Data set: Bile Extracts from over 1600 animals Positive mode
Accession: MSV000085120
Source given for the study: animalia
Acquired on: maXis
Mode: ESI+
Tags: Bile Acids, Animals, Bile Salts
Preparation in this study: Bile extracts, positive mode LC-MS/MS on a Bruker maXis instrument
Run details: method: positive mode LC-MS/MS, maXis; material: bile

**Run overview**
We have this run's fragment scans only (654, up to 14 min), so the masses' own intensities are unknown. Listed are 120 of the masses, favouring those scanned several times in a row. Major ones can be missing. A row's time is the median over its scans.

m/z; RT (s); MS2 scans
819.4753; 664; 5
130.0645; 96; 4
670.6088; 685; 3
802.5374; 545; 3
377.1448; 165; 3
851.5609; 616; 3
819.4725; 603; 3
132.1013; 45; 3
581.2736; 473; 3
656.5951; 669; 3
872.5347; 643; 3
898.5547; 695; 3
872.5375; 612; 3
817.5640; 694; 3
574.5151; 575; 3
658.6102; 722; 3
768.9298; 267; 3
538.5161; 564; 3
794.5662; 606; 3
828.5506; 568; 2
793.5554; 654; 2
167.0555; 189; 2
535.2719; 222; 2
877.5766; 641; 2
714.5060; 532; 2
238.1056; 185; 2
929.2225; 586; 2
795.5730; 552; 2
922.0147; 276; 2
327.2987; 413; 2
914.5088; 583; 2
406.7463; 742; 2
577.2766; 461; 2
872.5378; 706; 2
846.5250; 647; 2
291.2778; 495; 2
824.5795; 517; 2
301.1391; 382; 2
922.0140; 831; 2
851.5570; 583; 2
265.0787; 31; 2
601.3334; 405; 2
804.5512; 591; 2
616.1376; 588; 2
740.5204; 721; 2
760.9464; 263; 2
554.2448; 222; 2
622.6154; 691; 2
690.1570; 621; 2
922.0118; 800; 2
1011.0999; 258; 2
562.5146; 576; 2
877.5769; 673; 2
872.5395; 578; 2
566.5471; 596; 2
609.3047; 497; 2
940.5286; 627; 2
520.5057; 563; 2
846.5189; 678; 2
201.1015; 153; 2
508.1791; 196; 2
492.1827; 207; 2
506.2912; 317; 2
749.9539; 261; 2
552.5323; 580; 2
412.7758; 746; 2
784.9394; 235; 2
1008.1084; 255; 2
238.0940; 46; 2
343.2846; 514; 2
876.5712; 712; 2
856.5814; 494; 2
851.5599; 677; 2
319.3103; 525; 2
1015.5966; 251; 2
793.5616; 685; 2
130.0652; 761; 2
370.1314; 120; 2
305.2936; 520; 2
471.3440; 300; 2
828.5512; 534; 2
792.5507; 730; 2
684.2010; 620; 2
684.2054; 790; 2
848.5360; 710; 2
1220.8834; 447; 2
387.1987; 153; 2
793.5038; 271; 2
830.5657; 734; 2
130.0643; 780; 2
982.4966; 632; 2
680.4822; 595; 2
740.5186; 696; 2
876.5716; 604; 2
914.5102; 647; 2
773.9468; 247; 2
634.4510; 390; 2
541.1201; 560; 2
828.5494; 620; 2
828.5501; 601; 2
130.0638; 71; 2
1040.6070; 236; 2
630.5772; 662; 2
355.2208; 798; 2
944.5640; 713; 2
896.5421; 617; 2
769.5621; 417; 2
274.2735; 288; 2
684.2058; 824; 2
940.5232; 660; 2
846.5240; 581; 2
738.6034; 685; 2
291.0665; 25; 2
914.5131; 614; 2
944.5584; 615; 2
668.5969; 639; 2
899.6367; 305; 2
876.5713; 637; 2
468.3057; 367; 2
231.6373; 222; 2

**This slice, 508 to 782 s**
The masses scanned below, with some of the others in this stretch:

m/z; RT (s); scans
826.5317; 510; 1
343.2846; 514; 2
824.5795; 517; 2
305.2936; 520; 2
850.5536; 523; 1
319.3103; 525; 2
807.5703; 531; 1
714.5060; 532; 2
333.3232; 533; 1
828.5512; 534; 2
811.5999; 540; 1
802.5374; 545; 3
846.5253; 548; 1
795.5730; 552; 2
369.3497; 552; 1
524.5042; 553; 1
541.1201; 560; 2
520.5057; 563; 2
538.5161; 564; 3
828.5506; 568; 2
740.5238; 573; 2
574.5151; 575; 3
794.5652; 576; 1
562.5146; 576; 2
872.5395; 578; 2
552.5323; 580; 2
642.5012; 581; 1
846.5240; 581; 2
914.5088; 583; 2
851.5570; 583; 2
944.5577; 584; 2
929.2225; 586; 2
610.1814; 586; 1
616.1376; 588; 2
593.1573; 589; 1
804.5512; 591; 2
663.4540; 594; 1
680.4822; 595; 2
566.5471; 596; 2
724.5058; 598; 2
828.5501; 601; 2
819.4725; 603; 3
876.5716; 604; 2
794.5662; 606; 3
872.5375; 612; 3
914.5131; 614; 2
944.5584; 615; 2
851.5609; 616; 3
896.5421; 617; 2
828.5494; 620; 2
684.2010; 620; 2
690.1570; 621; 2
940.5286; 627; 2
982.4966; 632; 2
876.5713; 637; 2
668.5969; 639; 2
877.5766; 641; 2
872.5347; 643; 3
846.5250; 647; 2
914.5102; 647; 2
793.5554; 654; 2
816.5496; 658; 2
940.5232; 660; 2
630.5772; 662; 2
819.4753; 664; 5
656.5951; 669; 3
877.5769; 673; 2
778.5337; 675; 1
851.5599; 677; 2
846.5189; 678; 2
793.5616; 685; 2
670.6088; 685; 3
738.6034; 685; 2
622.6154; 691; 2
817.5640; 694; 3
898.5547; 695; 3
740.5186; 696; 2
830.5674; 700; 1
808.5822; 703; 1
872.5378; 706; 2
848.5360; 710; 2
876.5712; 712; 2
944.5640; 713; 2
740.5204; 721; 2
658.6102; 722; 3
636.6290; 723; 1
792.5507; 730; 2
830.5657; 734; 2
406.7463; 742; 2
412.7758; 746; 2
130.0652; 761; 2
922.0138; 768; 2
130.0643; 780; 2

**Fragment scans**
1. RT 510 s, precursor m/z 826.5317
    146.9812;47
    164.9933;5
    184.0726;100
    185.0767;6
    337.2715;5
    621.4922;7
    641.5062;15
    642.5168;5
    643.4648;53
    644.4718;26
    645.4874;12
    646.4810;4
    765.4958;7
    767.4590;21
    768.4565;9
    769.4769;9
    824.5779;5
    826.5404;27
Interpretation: Tentatively the lipid PC 40:9;O (C48H78NO9P, [M+H-H2O]+). This scan alone may not settle the call. (p = 0.66).
Peaks: 826.5404 C48H77NO8P+ (precursor); 769.4769 C45H70O8P+; 768.4565 C44H67NO8P+; 767.4590 C45H68O8P+; 337.2715 C21H37O3+; 164.9933 C4H6O5P+

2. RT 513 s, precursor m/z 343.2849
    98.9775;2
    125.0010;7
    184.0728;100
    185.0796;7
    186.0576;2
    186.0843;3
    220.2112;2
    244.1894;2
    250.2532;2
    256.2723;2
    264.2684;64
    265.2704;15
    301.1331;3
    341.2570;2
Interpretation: Ranked ion formulas (unconfirmed): C21H35N4+ 0.24.

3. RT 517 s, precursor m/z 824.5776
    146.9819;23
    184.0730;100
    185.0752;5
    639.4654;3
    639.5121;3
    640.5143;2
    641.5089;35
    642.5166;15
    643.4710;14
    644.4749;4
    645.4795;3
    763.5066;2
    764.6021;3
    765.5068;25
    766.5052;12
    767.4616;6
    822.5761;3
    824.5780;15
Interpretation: Ion formula probably C44H84NNaO9P+. (p = 0.54).
Peaks: 765.5068 C41H75NaO9P+; 146.9819 C2H5NaO4P+

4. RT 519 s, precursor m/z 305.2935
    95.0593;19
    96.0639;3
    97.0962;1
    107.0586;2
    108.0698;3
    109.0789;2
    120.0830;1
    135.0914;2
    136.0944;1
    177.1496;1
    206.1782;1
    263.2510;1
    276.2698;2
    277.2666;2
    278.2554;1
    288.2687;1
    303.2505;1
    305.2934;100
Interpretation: Ion formula probably C20H37N2+. This scan alone may not settle the call. (p = 0.81).
Possible structures for C20H36N2 [M+H]+ (probability): 4-N-tetradecylbenzene-1,4-diamine, CCCCCCCCCCCCCCNc1ccc(N)cc1 (31%); not listed (69%)
Peaks: 305.2934 C20H37N2+ (precursor); 288.2687 C20H34N+; 276.2698 C19H34N+; 135.0914 C8H11N2+; 95.0593 C5H7N2+

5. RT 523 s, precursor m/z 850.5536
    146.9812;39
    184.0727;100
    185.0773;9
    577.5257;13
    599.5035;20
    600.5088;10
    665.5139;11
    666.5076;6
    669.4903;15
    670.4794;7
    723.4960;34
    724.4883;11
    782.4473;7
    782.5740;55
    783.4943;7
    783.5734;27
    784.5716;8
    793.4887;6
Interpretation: Ion formula probably C47H81NO10P+. (p = 0.53).
Peaks: 783.4943 C46H72O8P+; 724.4883 C40H71NO8P+; 723.4960 C41H72O8P+; 599.5035 C39H67O4+; 577.5257 C34H74O4P+

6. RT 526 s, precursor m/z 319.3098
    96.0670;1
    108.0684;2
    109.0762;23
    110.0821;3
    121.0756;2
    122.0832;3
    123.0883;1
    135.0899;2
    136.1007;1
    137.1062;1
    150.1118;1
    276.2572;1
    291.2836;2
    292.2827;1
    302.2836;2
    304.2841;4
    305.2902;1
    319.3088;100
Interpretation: The ion is C21H39N2+. (p = 0.99).
Peaks: 319.3088 C21H39N2+ (precursor); 302.2836 C21H36N+; 137.1062 C8H13N2+; 121.0756 C7H9N2+; 109.0762 C6H9N2+

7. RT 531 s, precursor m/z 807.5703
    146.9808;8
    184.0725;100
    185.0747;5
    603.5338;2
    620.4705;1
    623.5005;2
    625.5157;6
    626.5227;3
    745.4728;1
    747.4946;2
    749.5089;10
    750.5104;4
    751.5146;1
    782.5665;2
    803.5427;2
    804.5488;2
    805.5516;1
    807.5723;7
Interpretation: Probably PC 38:6, C46H80NO8P, as [M+H]+. What was isolated is the M+1 isotope of that ion. (p = 0.77)

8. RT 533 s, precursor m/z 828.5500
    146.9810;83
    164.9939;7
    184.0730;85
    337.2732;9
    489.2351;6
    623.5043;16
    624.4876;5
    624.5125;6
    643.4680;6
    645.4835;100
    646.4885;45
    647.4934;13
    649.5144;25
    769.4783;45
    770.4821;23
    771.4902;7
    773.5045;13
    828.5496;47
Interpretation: The ion is C46H80NNaO8P+. (p = 0.98).
Peaks: 828.5496 C46H80NNaO8P+ (precursor); 771.4902 C43H73NaO8P+; 769.4783 C43H71NaO8P+; 146.9810 C2H5NaO4P+

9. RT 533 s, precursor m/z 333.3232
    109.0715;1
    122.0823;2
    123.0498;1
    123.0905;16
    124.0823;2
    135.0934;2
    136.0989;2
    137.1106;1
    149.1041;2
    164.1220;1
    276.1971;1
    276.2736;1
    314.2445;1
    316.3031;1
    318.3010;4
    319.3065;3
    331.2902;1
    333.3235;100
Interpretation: Likely formula C22H40N2 ([M+H]+, ion C22H41N2+). This scan alone may not settle the call. (p = 0.73).
Peaks: 333.3235 C22H41N2+ (precursor); 123.0905 C7H11N2+

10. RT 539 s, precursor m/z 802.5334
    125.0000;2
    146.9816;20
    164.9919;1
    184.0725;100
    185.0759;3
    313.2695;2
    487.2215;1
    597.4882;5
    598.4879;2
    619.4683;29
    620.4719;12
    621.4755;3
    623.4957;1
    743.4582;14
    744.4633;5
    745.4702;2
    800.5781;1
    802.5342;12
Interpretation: The ion is C44H78NNaO8P+. (p = 0.94).
Peaks: 802.5342 C44H78NNaO8P+ (precursor); 743.4582 C41H69NaO8P+; 146.9816 C2H5NaO4P+

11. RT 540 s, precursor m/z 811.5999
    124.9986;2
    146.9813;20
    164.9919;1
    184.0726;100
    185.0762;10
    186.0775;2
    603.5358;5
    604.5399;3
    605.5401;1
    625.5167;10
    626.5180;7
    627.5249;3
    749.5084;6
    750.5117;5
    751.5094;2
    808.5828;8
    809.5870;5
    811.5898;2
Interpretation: Probably PC 38:4, C46H84NO8P, as [M+H]+. What was isolated is the M+1 isotope of that ion. (p = 0.80)

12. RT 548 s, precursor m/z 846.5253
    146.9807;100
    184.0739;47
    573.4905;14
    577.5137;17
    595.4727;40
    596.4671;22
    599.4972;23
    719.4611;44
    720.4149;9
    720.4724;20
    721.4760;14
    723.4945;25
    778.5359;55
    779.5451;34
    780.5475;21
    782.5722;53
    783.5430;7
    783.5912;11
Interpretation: Ion formula probably C45H78NNaO10P+. This ion alone may not settle the call. (p = 0.50).
Peaks: 720.4149 C37H64NNaO9P+; 146.9807 C2H5NaO4P+

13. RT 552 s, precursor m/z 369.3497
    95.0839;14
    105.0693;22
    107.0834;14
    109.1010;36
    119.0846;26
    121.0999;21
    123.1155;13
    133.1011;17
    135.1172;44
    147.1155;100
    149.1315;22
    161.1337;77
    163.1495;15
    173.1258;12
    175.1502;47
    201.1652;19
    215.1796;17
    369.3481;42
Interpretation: Likely formula C27H48O2 ([M+H-2H2O]+, ion C27H45+). (p = 0.82).
Possible structures for C27H48O2 [M+H-2H2O]+ (probability): 5-beta-cholestan-3-beta,6-beta-diol, CC(C)CCCC(C)C1CCC2C3CC(O)C4CC(O)CCC4(C)C3CCC12C (13%); CC(C)CCCC(C)C1CCC2C3CCC4CC(O)CC(O)C4(C)C3CCC12C (6%); 5beta-cholestane-3alpha,7alpha-diol, CC(C)CCCC(C)C1CCC2C3C(O)CC4CC(O)CCC4(C)C3CCC12C (5%); 5alpha-Hydroxycholesterol, CC(C)CCCC(C)C1CCC2C3CCC4(O)CC(O)CCC4(C)C3CCC12C (5%); not listed (71%)
Peaks: 369.3481 C27H45+ (precursor); 215.1796 C16H23+; 149.1315 C11H17+; 147.1155 C11H15+; 135.1172 C10H15+; 133.1011 C10H13+; 123.1155 C9H15+; 121.0999 C9H13+; 119.0846 C9H11+; 109.1010 C8H13+; 105.0693 C8H9+

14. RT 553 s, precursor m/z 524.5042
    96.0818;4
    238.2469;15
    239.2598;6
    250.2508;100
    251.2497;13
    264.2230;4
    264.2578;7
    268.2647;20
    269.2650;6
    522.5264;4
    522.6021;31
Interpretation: Likely formula C33H65NO3 ([M+H]+, ion C33H66NO3+). (p = 0.96).
Peaks: 268.2647 C17H34NO+; 250.2508 C17H32N+

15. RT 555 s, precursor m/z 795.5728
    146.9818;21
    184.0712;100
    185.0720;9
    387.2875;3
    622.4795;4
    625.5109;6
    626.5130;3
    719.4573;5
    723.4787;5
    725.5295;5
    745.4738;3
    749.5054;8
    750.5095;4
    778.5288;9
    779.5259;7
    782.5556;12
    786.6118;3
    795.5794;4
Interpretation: Ion formula probably C45H81NO8P+. What was isolated is the M+1 isotope of that ion. (p = 0.72)

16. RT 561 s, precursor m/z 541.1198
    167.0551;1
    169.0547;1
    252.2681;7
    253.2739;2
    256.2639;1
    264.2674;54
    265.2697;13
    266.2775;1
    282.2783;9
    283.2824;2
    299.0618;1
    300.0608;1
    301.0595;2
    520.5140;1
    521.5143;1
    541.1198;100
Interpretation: Reads as siloxane background ion. This scan alone may not settle the call. (p = 0.93)

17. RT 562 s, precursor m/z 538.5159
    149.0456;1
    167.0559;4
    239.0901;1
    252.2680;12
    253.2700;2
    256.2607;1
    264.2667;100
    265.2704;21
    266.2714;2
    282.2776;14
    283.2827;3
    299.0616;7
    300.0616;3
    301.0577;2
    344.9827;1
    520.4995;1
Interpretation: ceramide; Cer 18:1;O2/16:0; C34H67NO3; [M+H]+.
Peaks: 282.2776 C18H36NO+; 264.2667 C18H34N+; 252.2680 C17H34N+

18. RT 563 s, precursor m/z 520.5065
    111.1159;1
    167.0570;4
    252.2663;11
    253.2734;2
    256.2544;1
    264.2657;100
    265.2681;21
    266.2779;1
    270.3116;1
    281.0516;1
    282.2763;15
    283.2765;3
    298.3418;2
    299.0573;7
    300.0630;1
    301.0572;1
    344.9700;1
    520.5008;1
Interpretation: [M+H-H2O]+ of Cer 18:1;O2/16:0, C34H67NO3 (rule-based lipid annotation).
Peaks: 282.2763 C18H36NO+; 264.2657 C18H34N+; 252.2663 C17H34N+

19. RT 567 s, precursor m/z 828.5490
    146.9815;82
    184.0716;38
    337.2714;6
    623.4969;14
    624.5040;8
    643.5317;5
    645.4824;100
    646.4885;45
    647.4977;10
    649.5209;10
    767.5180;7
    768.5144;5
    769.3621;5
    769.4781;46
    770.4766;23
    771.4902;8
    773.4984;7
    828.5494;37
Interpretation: The ion is C46H80NNaO8P+. (p = 0.98). Likely class: Glycerophospholipids.
Peaks: 828.5494 C46H80NNaO8P+ (precursor); 771.4902 C43H73NaO8P+; 770.4766 C42H70NNaO8P+; 769.4781 C43H71NaO8P+; 649.5209 C43H69O4+; 624.5040 C35H72NNaO4P+; 146.9815 C2H5NaO4P+

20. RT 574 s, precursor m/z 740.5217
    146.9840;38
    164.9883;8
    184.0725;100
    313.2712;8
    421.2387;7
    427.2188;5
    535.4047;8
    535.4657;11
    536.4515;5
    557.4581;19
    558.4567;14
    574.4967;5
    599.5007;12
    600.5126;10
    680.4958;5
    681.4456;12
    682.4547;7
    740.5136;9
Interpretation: The ion is C41H75NO8P+. (p = 0.96).
Peaks: 740.5136 C41H75NO8P+ (precursor); 681.4456 C38H66O8P+; 680.4958 C39H71NO6P+; 600.5126 C35H71NO4P+; 599.5007 C39H67O4+; 313.2712 C19H37O3+; 146.9840 C4H4O4P+

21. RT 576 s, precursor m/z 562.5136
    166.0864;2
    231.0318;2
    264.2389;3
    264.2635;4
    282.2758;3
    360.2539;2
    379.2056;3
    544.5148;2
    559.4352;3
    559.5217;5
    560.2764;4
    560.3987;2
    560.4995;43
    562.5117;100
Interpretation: Ranked ion formulas (unconfirmed): C36H68NO3+ 0.08.

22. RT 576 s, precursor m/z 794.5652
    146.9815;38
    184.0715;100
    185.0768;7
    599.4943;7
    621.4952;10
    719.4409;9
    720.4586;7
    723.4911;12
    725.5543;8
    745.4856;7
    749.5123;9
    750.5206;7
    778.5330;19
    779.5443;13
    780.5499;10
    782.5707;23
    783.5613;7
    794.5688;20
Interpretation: Ion formula probably C45H81NO8P+.
Peaks: 794.5688 C45H81NO8P+ (precursor); 780.5499 C44H79NO8P+; 778.5330 C44H77NO8P+; 749.5123 C43H74O8P+; 723.4911 C41H72O8P+

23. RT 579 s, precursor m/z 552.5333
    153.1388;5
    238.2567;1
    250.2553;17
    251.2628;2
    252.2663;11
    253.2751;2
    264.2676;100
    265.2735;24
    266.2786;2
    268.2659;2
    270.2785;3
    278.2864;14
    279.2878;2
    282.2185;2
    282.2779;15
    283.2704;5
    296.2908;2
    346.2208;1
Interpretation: [M+H]+ of Cer 18:1;O2/17:0, C35H69NO3 (rule-based lipid annotation).
Peaks: 282.2779 C18H36NO+; 264.2676 C18H34N+; 252.2663 C17H34N+

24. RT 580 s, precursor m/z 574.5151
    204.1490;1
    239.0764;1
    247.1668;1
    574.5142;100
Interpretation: Comes out with scan 23, and together they fit one molecule, C35H69NO3, as [M+H]+ there and [M+Na]+ here. That would make the ion C35H69NNaO3+.

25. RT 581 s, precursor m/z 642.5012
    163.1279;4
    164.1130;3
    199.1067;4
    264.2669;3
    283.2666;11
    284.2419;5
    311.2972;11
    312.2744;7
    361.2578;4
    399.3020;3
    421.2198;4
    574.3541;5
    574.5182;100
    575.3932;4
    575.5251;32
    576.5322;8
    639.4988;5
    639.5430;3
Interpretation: Reads as inorganic or metal-containing ion. This scan alone may not settle the call. (p = 0.76)

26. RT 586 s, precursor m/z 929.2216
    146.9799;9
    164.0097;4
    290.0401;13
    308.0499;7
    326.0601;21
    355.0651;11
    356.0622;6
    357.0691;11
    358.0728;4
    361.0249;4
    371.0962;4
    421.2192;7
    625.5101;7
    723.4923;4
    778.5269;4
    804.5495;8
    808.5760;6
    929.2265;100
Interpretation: Reads as siloxane background ion. This scan alone may not settle the call. (p = 0.93)

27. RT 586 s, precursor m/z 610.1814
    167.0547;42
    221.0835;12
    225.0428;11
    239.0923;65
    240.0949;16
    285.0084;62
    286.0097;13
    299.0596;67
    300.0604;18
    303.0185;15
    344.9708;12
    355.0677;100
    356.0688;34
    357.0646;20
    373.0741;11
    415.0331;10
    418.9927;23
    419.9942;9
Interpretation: Reads as siloxane background ion. (p = 0.95)

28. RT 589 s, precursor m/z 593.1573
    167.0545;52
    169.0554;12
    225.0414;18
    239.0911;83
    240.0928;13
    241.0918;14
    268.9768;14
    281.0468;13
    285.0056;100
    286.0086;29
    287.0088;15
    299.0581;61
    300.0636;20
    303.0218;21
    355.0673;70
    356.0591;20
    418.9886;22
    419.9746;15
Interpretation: Reads as siloxane background ion. (p = 0.95)

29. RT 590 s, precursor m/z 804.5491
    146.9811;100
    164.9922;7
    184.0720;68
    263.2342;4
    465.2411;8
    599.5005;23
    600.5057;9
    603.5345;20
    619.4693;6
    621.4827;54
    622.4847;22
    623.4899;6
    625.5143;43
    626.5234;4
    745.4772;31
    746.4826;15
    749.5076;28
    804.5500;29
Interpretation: Ion formula probably C46H79NO8P+. This scan alone may not settle the call. (p = 0.70).
Peaks: 804.5500 C46H79NO8P+ (precursor); 749.5076 C43H74O8P+; 745.4772 C43H70O8P+; 603.5345 C39H71O4+; 599.5005 C39H67O4+; 465.2411 C25H38O6P+; 263.2342 C18H31O+

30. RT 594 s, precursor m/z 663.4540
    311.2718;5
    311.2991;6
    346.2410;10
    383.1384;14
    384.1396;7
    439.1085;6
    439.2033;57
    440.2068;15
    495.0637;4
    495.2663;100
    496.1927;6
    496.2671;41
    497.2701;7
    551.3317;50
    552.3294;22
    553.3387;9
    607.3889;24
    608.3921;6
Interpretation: [M+H]+ of C42H63O4P, probably Tris(2,4-di-tert-butylphenyl)phosphate, CC(C)(C)c1ccc(OP(=O)(Oc2ccc(C(C)(C)C)cc2C(C)(C)C)Oc2ccc(C(C)(C)C)cc2C(C)(C)C)c(C(C)(C)C)c1. (p = 0.82).
Possible structures for C42H63O4P [M+H]+ (probability): Tris(2,4-di-tert-butylphenyl)phosphate, CC(C)(C)c1ccc(OP(=O)(Oc2ccc(C(C)(C)C)cc2C(C)(C)C)Oc2ccc(C(C)(C)C)cc2C(C)(C)C)c(C(C)(C)C)c1 (82%); not listed (18%)
Peaks: 607.3889 C38H56O4P+; 495.2663 C30H40O4P+; 439.2033 C26H32O4P+; 383.1384 C22H24O4P+; 311.2718 C23H35+

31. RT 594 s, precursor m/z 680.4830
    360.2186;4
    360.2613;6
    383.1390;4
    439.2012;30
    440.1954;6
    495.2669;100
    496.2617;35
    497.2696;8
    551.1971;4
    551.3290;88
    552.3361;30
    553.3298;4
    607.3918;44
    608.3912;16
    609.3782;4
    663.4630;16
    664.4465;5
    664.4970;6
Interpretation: Comes out with scan 30, and the two masses fit one molecule, C42H63O4P, as [M+H]+ there and [M+NH4]+ here. The ion is then C42H67NO4P+.
Peaks: 664.4465 C41H63NO4P+; 607.3918 C38H56O4P+; 551.3290 C34H48O4P+; 496.2617 C29H39NO4P+; 495.2669 C30H40O4P+; 440.1954 C25H31NO4P+; 439.2012 C26H32O4P+

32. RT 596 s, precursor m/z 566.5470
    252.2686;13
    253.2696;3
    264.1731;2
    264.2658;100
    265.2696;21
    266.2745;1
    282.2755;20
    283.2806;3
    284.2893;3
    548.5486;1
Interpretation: [M+H]+ of Cer 18:1;O2/18:0, C36H71NO3 (rule-based lipid annotation). Double-bond positions are not determined.
Peaks: 264.2658 C18H34N+; 252.2686 C17H34N+

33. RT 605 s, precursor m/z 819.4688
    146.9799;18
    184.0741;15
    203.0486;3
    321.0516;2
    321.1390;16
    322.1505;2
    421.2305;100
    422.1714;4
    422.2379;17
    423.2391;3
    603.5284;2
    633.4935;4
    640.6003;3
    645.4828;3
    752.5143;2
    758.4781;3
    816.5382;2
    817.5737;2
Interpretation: The ion is C36H78NaO14P2+. (p = 0.97).
Peaks: 633.4935 C35H69O9+

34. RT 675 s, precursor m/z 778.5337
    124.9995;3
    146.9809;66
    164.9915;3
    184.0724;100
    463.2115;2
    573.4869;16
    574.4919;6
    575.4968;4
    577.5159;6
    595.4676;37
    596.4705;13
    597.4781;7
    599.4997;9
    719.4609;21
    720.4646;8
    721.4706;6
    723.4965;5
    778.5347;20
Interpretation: [M+H]+ of PC 36:6, C44H76NO8P. (p = 0.98).
Peaks: 778.5347 C44H77NO8P+ (precursor); 723.4965 C41H72O8P+; 719.4609 C41H68O8P+; 599.4997 C39H67O4+; 577.5159 C37H69O4+; 573.4869 C37H65O4+

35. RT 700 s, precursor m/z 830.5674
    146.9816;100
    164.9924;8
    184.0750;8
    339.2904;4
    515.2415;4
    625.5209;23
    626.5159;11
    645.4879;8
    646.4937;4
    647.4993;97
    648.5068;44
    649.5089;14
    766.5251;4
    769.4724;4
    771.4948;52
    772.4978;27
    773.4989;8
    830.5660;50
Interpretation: The ion is C46H82NNaO8P+. (p = 0.94).
Peaks: 830.5660 C46H82NNaO8P+ (precursor); 771.4948 C43H73NaO8P+; 626.5159 C40H68NO4+; 164.9924 C2H7NaO5P+; 146.9816 C2H5NaO4P+

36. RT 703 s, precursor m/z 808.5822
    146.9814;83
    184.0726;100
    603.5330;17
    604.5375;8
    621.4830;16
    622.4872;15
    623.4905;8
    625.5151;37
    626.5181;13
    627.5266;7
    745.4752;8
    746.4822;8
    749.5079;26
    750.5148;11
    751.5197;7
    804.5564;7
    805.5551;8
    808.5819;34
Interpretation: Probably PC 38:5, C46H82NO8P, as [M+H]+. This scan alone may not settle the call. (p = 0.87).
Peaks: 808.5819 C46H83NO8P+ (precursor); 751.5197 C43H76O8P+; 749.5079 C43H74O8P+; 621.4830 C34H70O7P+; 603.5330 C39H71O4+

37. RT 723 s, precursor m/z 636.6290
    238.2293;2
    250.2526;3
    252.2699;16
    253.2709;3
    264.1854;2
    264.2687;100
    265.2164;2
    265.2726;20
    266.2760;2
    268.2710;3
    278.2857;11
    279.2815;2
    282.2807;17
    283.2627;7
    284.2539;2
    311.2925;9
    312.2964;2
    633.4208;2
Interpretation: Lipid: Cer 18:1;O2/23:0 (C41H81NO3, [M+H]+).
Peaks: 311.2925 C20H39O2+; 283.2627 C18H35O2+; 282.2807 C18H36NO+; 278.2857 C19H36N+; 264.2687 C18H34N+; 252.2699 C17H34N+

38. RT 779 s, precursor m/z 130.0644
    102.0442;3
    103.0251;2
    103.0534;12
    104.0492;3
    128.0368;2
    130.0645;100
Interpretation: Likely formula C9H7N ([M+H]+, ion C9H8N+). (p = 0.98).
Possible structures (probability): Isoquinoline, c1ccc2cnccc2c1 as [M+H]+ (27%); 3-methyl-2-oxindole, CC1C(O)=Nc2ccccc21 as [M+H-H2O]+ (4%); 3-phenylazete, C1=NC=C1c1ccccc1 as [M+H]+ (4%); not listed (65%)
Peaks: 130.0645 C9H8N+ (precursor); 104.0492 C7H6N+; 103.0534 C8H7+

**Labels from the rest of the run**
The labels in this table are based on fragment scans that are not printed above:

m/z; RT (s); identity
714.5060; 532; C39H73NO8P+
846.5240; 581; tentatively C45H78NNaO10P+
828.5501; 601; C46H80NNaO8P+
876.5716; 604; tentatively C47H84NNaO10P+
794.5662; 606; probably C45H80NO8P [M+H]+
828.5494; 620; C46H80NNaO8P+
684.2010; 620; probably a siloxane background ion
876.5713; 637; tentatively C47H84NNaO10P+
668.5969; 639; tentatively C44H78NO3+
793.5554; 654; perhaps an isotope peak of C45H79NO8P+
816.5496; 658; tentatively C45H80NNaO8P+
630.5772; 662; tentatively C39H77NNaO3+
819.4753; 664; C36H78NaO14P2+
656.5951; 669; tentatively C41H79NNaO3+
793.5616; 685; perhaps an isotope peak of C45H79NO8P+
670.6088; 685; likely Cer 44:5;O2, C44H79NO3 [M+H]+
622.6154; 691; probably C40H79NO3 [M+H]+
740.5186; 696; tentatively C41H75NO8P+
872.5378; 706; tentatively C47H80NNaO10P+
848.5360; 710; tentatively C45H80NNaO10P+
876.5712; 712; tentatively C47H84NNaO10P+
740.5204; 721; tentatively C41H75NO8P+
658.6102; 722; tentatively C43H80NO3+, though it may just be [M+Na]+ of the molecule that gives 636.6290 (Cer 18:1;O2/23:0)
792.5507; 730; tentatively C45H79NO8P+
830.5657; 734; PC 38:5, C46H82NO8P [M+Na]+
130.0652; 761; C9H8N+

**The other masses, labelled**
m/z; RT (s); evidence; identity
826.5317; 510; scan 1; tentatively PC 40:9;O, C48H78NO9P [M+H-H2O]+
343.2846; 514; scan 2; not assigned
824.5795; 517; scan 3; tentatively C44H84NNaO9P+
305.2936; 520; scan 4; tentatively C20H37N2+
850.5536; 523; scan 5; tentatively C47H81NO10P+
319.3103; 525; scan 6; C21H39N2+
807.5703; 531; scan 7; perhaps an isotope peak of C46H81NO8P+
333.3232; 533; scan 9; probably C22H40N2 [M+H]+
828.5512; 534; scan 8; C46H80NNaO8P+
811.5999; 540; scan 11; perhaps an isotope peak of C46H85NO8P+
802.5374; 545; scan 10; C44H78NNaO8P+
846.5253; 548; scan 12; tentatively C45H78NNaO10P+
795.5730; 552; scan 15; perhaps an isotope peak of C45H81NO8P+
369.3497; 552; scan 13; probably C27H48O2 [M+H-2H2O]+
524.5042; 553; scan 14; probably C33H65NO3 [M+H]+
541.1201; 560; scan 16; probably a siloxane background ion
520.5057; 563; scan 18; Cer 18:1;O2/16:0, C34H67NO3 [M+H-H2O]+
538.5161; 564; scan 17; Cer 18:1;O2/16:0, C34H67NO3 [M+H]+
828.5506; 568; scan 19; C46H80NNaO8P+
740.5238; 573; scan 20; C41H75NO8P+
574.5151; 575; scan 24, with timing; probably [M+Na]+ of the molecule that gives 552.5323 (Cer 18:1;O2/17:0)
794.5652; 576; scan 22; tentatively C45H81NO8P+
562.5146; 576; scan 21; not assigned
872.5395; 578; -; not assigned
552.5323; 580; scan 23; Cer 18:1;O2/17:0, C35H69NO3 [M+H]+
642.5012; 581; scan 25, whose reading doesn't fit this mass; not assigned
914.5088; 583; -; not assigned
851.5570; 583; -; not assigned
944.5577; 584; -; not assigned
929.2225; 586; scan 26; probably a siloxane background ion
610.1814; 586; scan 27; probably a siloxane background ion
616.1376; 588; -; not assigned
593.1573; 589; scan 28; probably a siloxane background ion
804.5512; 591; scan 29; tentatively C46H79NO8P+
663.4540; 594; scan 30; likely Tris(2,4-di-tert-butylphenyl)phosphate, C42H63O4P [M+H]+, usually a lab contaminant
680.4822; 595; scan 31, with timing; probably [M+NH4]+ of the molecule that gives 663.4540 (likely Tris(2,4-di-tert-butylphenyl)phosphate), usually a lab contaminant
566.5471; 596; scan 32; Cer 18:1;O2/18:0, C36H71NO3 [M+H]+
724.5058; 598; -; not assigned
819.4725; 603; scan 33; C36H78NaO14P2+
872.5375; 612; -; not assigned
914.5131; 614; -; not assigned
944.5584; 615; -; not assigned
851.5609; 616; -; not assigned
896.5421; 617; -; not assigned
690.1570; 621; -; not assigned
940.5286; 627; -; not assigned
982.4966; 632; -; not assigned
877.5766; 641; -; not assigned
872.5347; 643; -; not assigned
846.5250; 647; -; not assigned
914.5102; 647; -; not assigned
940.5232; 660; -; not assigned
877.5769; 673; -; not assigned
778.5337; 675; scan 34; PC 36:6, C44H76NO8P [M+H]+
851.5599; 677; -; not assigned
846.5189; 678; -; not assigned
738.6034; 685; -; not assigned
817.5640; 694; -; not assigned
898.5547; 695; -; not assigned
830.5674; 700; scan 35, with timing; probably [M+Na]+ of the molecule that gives 808.5822 (likely PC 38:5)
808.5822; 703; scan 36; likely PC 38:5, C46H82NO8P [M+H]+
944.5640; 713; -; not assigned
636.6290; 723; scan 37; Cer 18:1;O2/23:0, C41H81NO3 [M+H]+
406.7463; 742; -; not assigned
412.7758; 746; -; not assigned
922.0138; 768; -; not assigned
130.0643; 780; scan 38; probably C9H7N [M+H]+

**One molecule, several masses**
- At 580 s, 2 masses probably come from one molecule, Cer 18:1;O2/17:0 (C35H69NO3): 552.5323 [M+H]+ and 574.5151 [M+Na]+.
- At 594 s, 2 masses probably come from one molecule, likely Tris(2,4-di-tert-butylphenyl)phosphate (C42H63O4P), usually a lab contaminant: 663.4540 [M+H]+ and 680.4822 [M+NH4]+.
- At 703 s, 2 masses probably come from one molecule, likely PC 38:5 (C46H82NO8P): 808.5822 [M+H]+ and 830.5674 [M+Na]+.